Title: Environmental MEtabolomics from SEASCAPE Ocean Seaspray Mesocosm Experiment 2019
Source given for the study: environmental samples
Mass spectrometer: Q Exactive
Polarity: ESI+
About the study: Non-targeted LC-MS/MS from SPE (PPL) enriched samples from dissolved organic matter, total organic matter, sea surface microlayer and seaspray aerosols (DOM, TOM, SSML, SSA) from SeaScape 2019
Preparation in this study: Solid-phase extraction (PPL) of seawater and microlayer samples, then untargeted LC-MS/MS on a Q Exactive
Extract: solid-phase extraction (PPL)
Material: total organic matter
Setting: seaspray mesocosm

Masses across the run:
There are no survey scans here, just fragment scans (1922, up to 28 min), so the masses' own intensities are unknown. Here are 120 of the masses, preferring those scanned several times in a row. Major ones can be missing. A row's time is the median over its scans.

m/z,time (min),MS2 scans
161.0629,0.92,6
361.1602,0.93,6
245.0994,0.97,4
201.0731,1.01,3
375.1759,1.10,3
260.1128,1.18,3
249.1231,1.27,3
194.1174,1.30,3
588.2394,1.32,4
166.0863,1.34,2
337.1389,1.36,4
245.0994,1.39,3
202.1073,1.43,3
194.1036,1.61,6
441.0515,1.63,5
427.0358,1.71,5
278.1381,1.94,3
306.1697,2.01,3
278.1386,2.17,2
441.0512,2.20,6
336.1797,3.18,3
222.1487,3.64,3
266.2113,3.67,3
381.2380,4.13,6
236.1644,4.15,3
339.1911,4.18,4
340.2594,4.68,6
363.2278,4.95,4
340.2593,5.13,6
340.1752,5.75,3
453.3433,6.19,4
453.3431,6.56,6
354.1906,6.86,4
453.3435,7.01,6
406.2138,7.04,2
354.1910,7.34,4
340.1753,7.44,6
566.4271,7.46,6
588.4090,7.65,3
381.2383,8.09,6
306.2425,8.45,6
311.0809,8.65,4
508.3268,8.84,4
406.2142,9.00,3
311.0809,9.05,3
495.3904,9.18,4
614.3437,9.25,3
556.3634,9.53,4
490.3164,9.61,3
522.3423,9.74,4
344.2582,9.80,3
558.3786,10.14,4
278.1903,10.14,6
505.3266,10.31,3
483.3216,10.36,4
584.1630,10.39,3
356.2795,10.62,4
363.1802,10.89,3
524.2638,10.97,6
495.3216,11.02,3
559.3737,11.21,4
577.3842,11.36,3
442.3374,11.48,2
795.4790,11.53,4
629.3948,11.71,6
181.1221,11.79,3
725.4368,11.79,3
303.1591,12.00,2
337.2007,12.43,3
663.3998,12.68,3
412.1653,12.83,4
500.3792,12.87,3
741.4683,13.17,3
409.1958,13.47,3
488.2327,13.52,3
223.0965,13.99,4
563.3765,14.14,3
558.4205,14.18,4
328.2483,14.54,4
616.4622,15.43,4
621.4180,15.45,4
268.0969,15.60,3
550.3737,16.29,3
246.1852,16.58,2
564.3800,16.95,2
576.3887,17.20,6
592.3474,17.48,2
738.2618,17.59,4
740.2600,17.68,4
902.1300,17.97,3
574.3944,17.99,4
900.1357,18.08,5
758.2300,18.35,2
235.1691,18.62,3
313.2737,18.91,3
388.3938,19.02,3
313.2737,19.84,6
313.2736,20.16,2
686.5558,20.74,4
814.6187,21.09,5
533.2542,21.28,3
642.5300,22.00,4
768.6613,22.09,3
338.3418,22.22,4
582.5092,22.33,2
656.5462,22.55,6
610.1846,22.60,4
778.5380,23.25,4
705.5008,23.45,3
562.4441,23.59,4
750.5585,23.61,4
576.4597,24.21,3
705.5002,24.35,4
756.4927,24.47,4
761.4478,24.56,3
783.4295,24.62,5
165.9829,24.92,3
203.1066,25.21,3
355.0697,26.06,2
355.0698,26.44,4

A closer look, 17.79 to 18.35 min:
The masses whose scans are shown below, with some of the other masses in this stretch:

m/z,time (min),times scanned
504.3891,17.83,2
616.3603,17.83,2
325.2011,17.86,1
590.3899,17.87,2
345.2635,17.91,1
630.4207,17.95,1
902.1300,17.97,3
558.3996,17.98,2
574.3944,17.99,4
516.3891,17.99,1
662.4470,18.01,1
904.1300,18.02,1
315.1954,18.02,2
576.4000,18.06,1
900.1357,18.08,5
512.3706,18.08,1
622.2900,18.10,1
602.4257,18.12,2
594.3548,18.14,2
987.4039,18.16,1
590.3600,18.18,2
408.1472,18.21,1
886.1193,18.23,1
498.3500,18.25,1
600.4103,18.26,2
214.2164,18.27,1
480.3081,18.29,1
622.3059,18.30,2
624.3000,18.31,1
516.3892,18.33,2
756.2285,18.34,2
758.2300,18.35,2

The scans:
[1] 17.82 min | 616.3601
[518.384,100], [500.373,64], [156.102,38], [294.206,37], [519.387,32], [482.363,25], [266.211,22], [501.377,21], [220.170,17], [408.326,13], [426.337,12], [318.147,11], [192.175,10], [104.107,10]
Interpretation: Mass differences fit H3PO4 to 518.384. Small ions: 156.102 C8H14NO2+, 104.107 C5H14NO+. No formula scored well. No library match.

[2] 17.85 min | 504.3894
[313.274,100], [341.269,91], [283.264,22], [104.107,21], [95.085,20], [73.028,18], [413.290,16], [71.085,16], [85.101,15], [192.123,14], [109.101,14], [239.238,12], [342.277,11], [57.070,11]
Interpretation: Tentative formulas, best first: C27H54NO7+ 0.85. Assuming C27H54NO7+: assigned ions: 341.269 C20H37O4+, 313.274 C19H37O3+, 283.264 C18H35O2+, 239.238 C16H31O+, 192.123 C8H18NO4+, 109.101 C8H13+, 95.085 C7H11+, 85.101 C6H13+, 73.028 C3H5O2+, 71.085 C5H11+, 57.070 C4H9+. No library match.

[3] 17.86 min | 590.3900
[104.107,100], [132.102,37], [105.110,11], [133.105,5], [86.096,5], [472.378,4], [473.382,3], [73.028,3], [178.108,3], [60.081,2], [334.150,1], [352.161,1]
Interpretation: Small ions: 132.102 C6H14NO2+, 104.107 C5H14NO+. Commonly read as 104.107 (choline), though other structures fit. Tentative formulas, best first: C30H56NO10+ 0.71. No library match.

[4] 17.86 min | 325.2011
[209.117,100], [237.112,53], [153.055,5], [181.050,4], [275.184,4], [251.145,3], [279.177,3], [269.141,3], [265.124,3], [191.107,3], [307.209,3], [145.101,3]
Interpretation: C18H29O5+; most likely C18H28O5 as [M+H]+. No structure assigned.
Annotated peaks:
- 153.055 C8H9O3+
- 181.050 C9H9O4+
- 209.117 C12H17O3+
- 237.112 C13H17O4+ (C5H12O lost)

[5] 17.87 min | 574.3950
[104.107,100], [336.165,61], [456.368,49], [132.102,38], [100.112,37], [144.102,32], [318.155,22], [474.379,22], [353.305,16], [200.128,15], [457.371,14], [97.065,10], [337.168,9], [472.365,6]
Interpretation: Best ion formula, uncertain: C30H56NO9+.
Annotated peaks:
- 97.065 C6H9O+
- 100.112 C6H14N+
- 104.107 C5H14NO+
- 132.102 C6H14NO2+
- 144.102 C7H14NO2+
- 200.128 C10H18NO3+
- 318.155 C14H24NO7+
- 336.165 C14H26NO8+
- 353.305 C22H41O3+
- 456.368 C26H50NO5+
- 474.379 C26H52NO6+

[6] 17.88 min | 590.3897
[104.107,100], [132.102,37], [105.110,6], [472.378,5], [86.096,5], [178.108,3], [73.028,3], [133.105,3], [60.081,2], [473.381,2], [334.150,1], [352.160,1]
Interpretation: Small ions: 132.102 C6H14NO2+, 104.107 C5H14NO+. Commonly read as 104.107 (choline), though other structures fit. Tentative formulas, best first: C30H56NO10+ 0.74. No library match.

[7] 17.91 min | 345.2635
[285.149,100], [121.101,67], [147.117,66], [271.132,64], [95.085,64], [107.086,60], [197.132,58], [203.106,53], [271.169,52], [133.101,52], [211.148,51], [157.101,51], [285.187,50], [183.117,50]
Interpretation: C19H37O5+; most likely C19H36O5 as [M+H]+. No structure assigned. This scan alone may not settle the call.
Annotated peaks:
- 95.085 C7H11+
- 107.086 C8H11+
- 121.101 C9H13+
- 133.101 C10H13+
- 147.117 C11H15+
- 157.101 C12H13+
- 183.117 C14H15+

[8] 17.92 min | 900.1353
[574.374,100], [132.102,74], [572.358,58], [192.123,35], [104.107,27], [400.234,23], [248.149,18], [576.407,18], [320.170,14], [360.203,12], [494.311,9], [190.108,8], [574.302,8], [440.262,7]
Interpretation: Small ions: 132.102 C6H14NO2+, 104.107 C5H14NO+. Commonly read as 104.107 (choline), though other structures fit. No formula scored well. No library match.

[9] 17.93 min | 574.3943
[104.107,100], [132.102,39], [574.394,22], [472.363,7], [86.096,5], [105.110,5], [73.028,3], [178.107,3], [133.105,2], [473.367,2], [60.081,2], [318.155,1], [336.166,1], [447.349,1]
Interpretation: C30H56NO9+; most likely C30H55NO9 as [M+H]+. No structure assigned. This scan alone may not settle the call.
Annotated peaks:
- 86.096 C5H12N+
- 104.107 C5H14NO+
- 132.102 C6H14NO2+
- 472.363 C26H50NO6+
- 574.394 C30H56NO9+ (precursor)

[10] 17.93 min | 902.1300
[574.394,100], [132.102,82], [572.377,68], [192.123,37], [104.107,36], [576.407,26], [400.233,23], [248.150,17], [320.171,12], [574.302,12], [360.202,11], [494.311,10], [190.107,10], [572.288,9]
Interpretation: Small ions: 132.102 C6H14NO2+, 104.107 C5H14NO+. Commonly read as 104.107 (choline), though other structures fit. No formula scored well. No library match.

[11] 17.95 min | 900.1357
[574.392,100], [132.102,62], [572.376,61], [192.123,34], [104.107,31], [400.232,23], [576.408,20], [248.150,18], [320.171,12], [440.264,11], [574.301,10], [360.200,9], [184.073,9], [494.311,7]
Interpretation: Small ions: 132.102 C6H14NO2+, 104.107 C5H14NO+. Commonly read as 104.107 (choline), though other structures fit. No formula scored well. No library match.

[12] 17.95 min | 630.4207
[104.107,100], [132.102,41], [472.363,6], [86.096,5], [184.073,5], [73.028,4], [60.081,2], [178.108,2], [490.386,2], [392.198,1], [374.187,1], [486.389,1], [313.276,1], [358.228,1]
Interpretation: Small ions: 132.102 C6H14NO2+, 104.107 C5H14NO+, 86.096 C5H12N+. Commonly read as 104.107 (choline), though other structures fit. No formula scored well. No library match.

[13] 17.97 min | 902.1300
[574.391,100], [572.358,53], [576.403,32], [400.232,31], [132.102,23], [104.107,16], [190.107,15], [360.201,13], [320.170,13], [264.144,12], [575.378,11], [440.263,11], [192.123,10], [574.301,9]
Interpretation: Small ions: 132.102 C6H14NO2+, 104.107 C5H14NO+. Commonly read as 104.107 (choline), though other structures fit. No formula scored well. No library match.

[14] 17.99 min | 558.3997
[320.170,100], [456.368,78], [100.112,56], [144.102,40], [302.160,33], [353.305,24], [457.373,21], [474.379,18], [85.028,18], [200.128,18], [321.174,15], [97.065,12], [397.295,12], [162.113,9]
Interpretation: Best ion formula, uncertain: C30H56NO8+.
Annotated peaks:
- 85.028 C4H5O2+
- 97.065 C6H9O+
- 100.112 C6H14N+
- 144.102 C7H14NO2+
- 162.113 C7H16NO3+
- 200.128 C10H18NO3+
- 302.160 C14H24NO6+
- 320.170 C14H26NO7+
- 353.305 C22H41O3+
- 397.295 C23H41O5+
- 456.368 C26H50NO5+
- 474.379 C26H52NO6+ (C4H4O2 lost)

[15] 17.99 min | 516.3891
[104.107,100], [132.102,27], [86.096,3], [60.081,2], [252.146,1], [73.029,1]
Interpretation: Best ion formula, uncertain: C28H54NO7+.
Annotated peaks:
- 104.107 C5H14NO+
- 132.102 C6H14NO2+

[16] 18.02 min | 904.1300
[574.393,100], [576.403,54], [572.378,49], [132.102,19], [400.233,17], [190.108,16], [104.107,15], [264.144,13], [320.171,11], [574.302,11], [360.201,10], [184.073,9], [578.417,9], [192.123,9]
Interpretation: Small ions: 132.102 C6H14NO2+, 104.107 C5H14NO+. No formula scored well. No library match.

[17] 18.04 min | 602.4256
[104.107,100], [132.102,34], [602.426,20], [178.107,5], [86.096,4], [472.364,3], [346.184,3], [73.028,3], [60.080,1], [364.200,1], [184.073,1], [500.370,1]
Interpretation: Small ions: 132.102 C6H14NO2+, 104.107 C5H14NO+. Commonly read as 104.107 (choline), though other structures fit. Tentative formulas, best first: C32H60NO9+ 0.71. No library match.

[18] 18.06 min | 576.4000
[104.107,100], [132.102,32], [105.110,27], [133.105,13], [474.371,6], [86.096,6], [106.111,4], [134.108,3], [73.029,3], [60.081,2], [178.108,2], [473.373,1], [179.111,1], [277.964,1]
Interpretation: Small ions: 132.102 C6H14NO2+, 104.107 C5H14NO+, 86.096 C5H12N+. Commonly read as 104.107 (choline), though other structures fit. Tentative formulas, best first: C32H54N3O6+ 0.43; C30H59NO7P+ 0.10. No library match.

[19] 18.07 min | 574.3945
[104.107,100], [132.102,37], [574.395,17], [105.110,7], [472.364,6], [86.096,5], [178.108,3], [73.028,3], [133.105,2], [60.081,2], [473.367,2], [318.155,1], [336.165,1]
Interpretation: Best ion formula, uncertain: C30H56NO9+. This scan alone may not settle the call.
Annotated peaks:
- 86.096 C5H12N+
- 104.107 C5H14NO+
- 132.102 C6H14NO2+
- 472.364 C26H50NO6+
- 574.395 C30H56NO9+ (precursor)

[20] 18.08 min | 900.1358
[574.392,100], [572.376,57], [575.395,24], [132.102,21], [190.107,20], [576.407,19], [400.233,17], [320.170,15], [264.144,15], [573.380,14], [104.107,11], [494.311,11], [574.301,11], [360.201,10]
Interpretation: Small ions: 132.102 C6H14NO2+, 104.107 C5H14NO+. No formula scored well. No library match.

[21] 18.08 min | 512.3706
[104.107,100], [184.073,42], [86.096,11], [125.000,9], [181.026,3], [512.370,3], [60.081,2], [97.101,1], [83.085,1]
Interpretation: Ion formula C25H55NO7P+; adduct and structure open. Likely class: Glycerophospholipids.
Annotated peaks:
- 86.096 C5H12N+
- 104.107 C5H14NO+
- 125.000 C2H6O4P+
- 184.073 C5H15NO4P+
- 512.370 C25H55NO7P+ (precursor)

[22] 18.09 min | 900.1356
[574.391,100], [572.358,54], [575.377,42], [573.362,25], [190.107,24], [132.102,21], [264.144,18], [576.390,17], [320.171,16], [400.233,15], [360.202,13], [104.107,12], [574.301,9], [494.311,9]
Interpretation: Small ions: 132.102 C6H14NO2+, 104.107 C5H14NO+. No formula scored well. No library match.

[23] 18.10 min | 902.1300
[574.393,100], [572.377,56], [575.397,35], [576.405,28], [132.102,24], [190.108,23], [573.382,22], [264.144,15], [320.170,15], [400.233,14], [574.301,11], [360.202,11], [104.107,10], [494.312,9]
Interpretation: Small ions: 132.102 C6H14NO2+, 104.107 C5H14NO+. No formula scored well. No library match.

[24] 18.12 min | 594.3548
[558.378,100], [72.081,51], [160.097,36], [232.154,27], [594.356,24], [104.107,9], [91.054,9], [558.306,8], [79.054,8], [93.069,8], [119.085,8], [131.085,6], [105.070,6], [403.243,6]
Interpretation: Mass differences fit HCl to 558.378. Small ions: 160.097 C7H14NO3+, 119.085 C9H11+, 105.070 C8H9+, 104.107 C5H14NO+, 93.069 C7H9+, 91.054 C7H7+, 79.054 C6H7+, 72.081 C4H10N+. No formula scored well. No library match.

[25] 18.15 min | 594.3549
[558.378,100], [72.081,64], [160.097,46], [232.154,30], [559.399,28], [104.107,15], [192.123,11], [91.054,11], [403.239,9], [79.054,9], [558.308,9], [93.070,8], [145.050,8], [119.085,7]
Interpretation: Mass differences fit HCl to 558.378. Small ions: 160.097 C7H14NO3+, 145.050 C6H9O4+, 119.085 C9H11+, 104.107 C5H14NO+, 93.070 C7H9+, 91.054 C7H7+, 79.054 C6H7+, 72.081 C4H10N+. No formula scored well. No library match.

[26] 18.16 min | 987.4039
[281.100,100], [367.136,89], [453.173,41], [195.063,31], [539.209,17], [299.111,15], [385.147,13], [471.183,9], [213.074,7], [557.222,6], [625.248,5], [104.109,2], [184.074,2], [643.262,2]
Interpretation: C44H68NaO23+; most likely C44H68O23 as [M+Na]+. No structure assigned. Likely class: Carboxylic acids and derivatives.
Candidates for C44H68O23 [M+Na]+, with the chance of each:
- CC(O)CC(=O)OC(C)CC(=O)OC(C)CC(=O)OC(C)CC(=O)OC(C)CC(=O)OC(C)CC(=O)OC(C)CC(=O)OC(C)CC(=O)OC(C)CC(=O)OC(C)CC(=O)OC(C)CC(=O)O (in silico): 22%
- none of these: 78%
Annotated peaks:
- 195.063 C8H12NaO4+
- 213.074 C8H14NaO5+
- 281.100 C12H18NaO6+
- 299.111 C12H20NaO7+
- 367.136 C16H24NaO8+
- 385.147 C16H26NaO9+
- 453.173 C20H30NaO10+
- 471.183 C20H32NaO11+
- 557.222 C26H37O13+

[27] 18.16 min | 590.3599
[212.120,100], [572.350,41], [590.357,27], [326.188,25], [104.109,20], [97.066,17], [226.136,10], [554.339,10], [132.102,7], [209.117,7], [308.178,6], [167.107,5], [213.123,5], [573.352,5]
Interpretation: Mass differences fit H2O to 572.350, 2 H2O to 554.339. Small ions: 132.102 C6H14NO2+. Tentative formulas, best first: C34H53ClNO5+ 0.11. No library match.

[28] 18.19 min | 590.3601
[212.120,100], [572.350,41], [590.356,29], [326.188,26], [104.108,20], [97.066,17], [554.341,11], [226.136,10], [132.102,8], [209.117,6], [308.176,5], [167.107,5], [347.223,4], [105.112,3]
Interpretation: Mass differences fit H2O to 572.350. Tentative formulas, best first: C33H53NO6P+ 0.88. Assuming C33H53NO6P+: fragments: 572.350 C33H51NO5P+, 554.341 C33H49NO4P+, 326.188 C17H29NO3P+, 209.117 C12H17O3+, 167.107 C10H15O2+, 132.102 C6H14NO2+. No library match.

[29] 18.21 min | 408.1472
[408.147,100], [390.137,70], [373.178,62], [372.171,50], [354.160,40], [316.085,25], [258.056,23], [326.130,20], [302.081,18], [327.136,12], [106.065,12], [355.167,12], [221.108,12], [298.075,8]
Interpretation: C23H23ClN3O2+; most likely C23H22ClN3O2 as [M+H]+. No structure assigned.
Annotated peaks:
- 106.065 C7H8N+
- 221.108 C15H13N2+
- 302.081 C16H15ClN2O2+•
- 316.085 C16H15ClN3O2+ (C7H8 lost)
- 327.136 C21H17N3O+•
- 354.160 C23H20N3O+
- 355.167 C23H21N3O+•
- 372.171 C23H22N3O2+ (HCl lost)
- 373.178 C23H23N3O2+•
- 390.137 C23H21ClN3O+ (H2O lost)
- 408.147 C23H23ClN3O2+ (precursor)

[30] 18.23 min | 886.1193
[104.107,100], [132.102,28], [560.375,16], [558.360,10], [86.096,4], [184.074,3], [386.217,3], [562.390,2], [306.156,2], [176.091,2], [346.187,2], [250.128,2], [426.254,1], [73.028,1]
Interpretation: Small ions: 132.102 C6H14NO2+, 104.107 C5H14NO+. Commonly read as 104.107 (choline), though other structures fit. No formula scored well. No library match.

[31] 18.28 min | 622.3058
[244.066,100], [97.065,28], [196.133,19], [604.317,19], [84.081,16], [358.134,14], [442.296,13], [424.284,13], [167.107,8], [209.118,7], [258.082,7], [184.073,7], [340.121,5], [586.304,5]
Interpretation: Small ions: 167.107 C10H15O2+, 97.065 C6H9O+, 84.081 C5H10N+. Commonly read as 84.081 (lysine or pipecolate immonium), though other structures fit. No formula scored well. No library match.

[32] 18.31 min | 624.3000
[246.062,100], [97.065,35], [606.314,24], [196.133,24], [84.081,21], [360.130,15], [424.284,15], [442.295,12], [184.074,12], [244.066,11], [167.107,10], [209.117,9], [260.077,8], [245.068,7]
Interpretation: Small ions: 167.107 C10H15O2+, 97.065 C6H9O+, 84.081 C5H10N+. Commonly read as 84.081 (lysine or pipecolate immonium), though other structures fit. No formula scored well. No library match.

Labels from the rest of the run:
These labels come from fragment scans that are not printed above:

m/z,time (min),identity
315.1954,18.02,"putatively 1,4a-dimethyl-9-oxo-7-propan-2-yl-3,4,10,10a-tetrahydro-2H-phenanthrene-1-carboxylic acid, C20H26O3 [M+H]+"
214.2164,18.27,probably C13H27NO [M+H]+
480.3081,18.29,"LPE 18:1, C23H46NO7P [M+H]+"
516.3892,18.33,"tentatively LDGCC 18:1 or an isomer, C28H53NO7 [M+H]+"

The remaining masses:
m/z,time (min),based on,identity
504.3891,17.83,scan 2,unassigned
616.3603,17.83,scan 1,unassigned
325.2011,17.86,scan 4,probably C18H28O5 [M+H]+
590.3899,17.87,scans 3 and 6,unassigned
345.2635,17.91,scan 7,probably C19H36O5 [M+H]+
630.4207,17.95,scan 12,unassigned
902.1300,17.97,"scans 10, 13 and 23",unassigned
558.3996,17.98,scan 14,tentatively C30H56NO8+
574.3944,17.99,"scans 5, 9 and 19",probably C30H55NO9 [M+H]+
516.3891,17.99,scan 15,tentatively C28H54NO7+
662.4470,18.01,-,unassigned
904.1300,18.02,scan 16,unassigned
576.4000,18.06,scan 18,unassigned
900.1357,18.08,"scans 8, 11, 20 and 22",unassigned
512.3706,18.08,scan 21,C25H55NO7P+
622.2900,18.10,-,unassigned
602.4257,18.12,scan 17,unassigned
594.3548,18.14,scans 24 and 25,unassigned
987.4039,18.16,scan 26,probably C44H68O23 [M+Na]+
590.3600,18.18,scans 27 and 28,unassigned
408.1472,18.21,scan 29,probably C23H22ClN3O2 [M+H]+
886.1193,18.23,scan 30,unassigned
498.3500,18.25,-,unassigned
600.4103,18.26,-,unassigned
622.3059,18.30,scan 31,unassigned
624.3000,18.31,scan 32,unassigned
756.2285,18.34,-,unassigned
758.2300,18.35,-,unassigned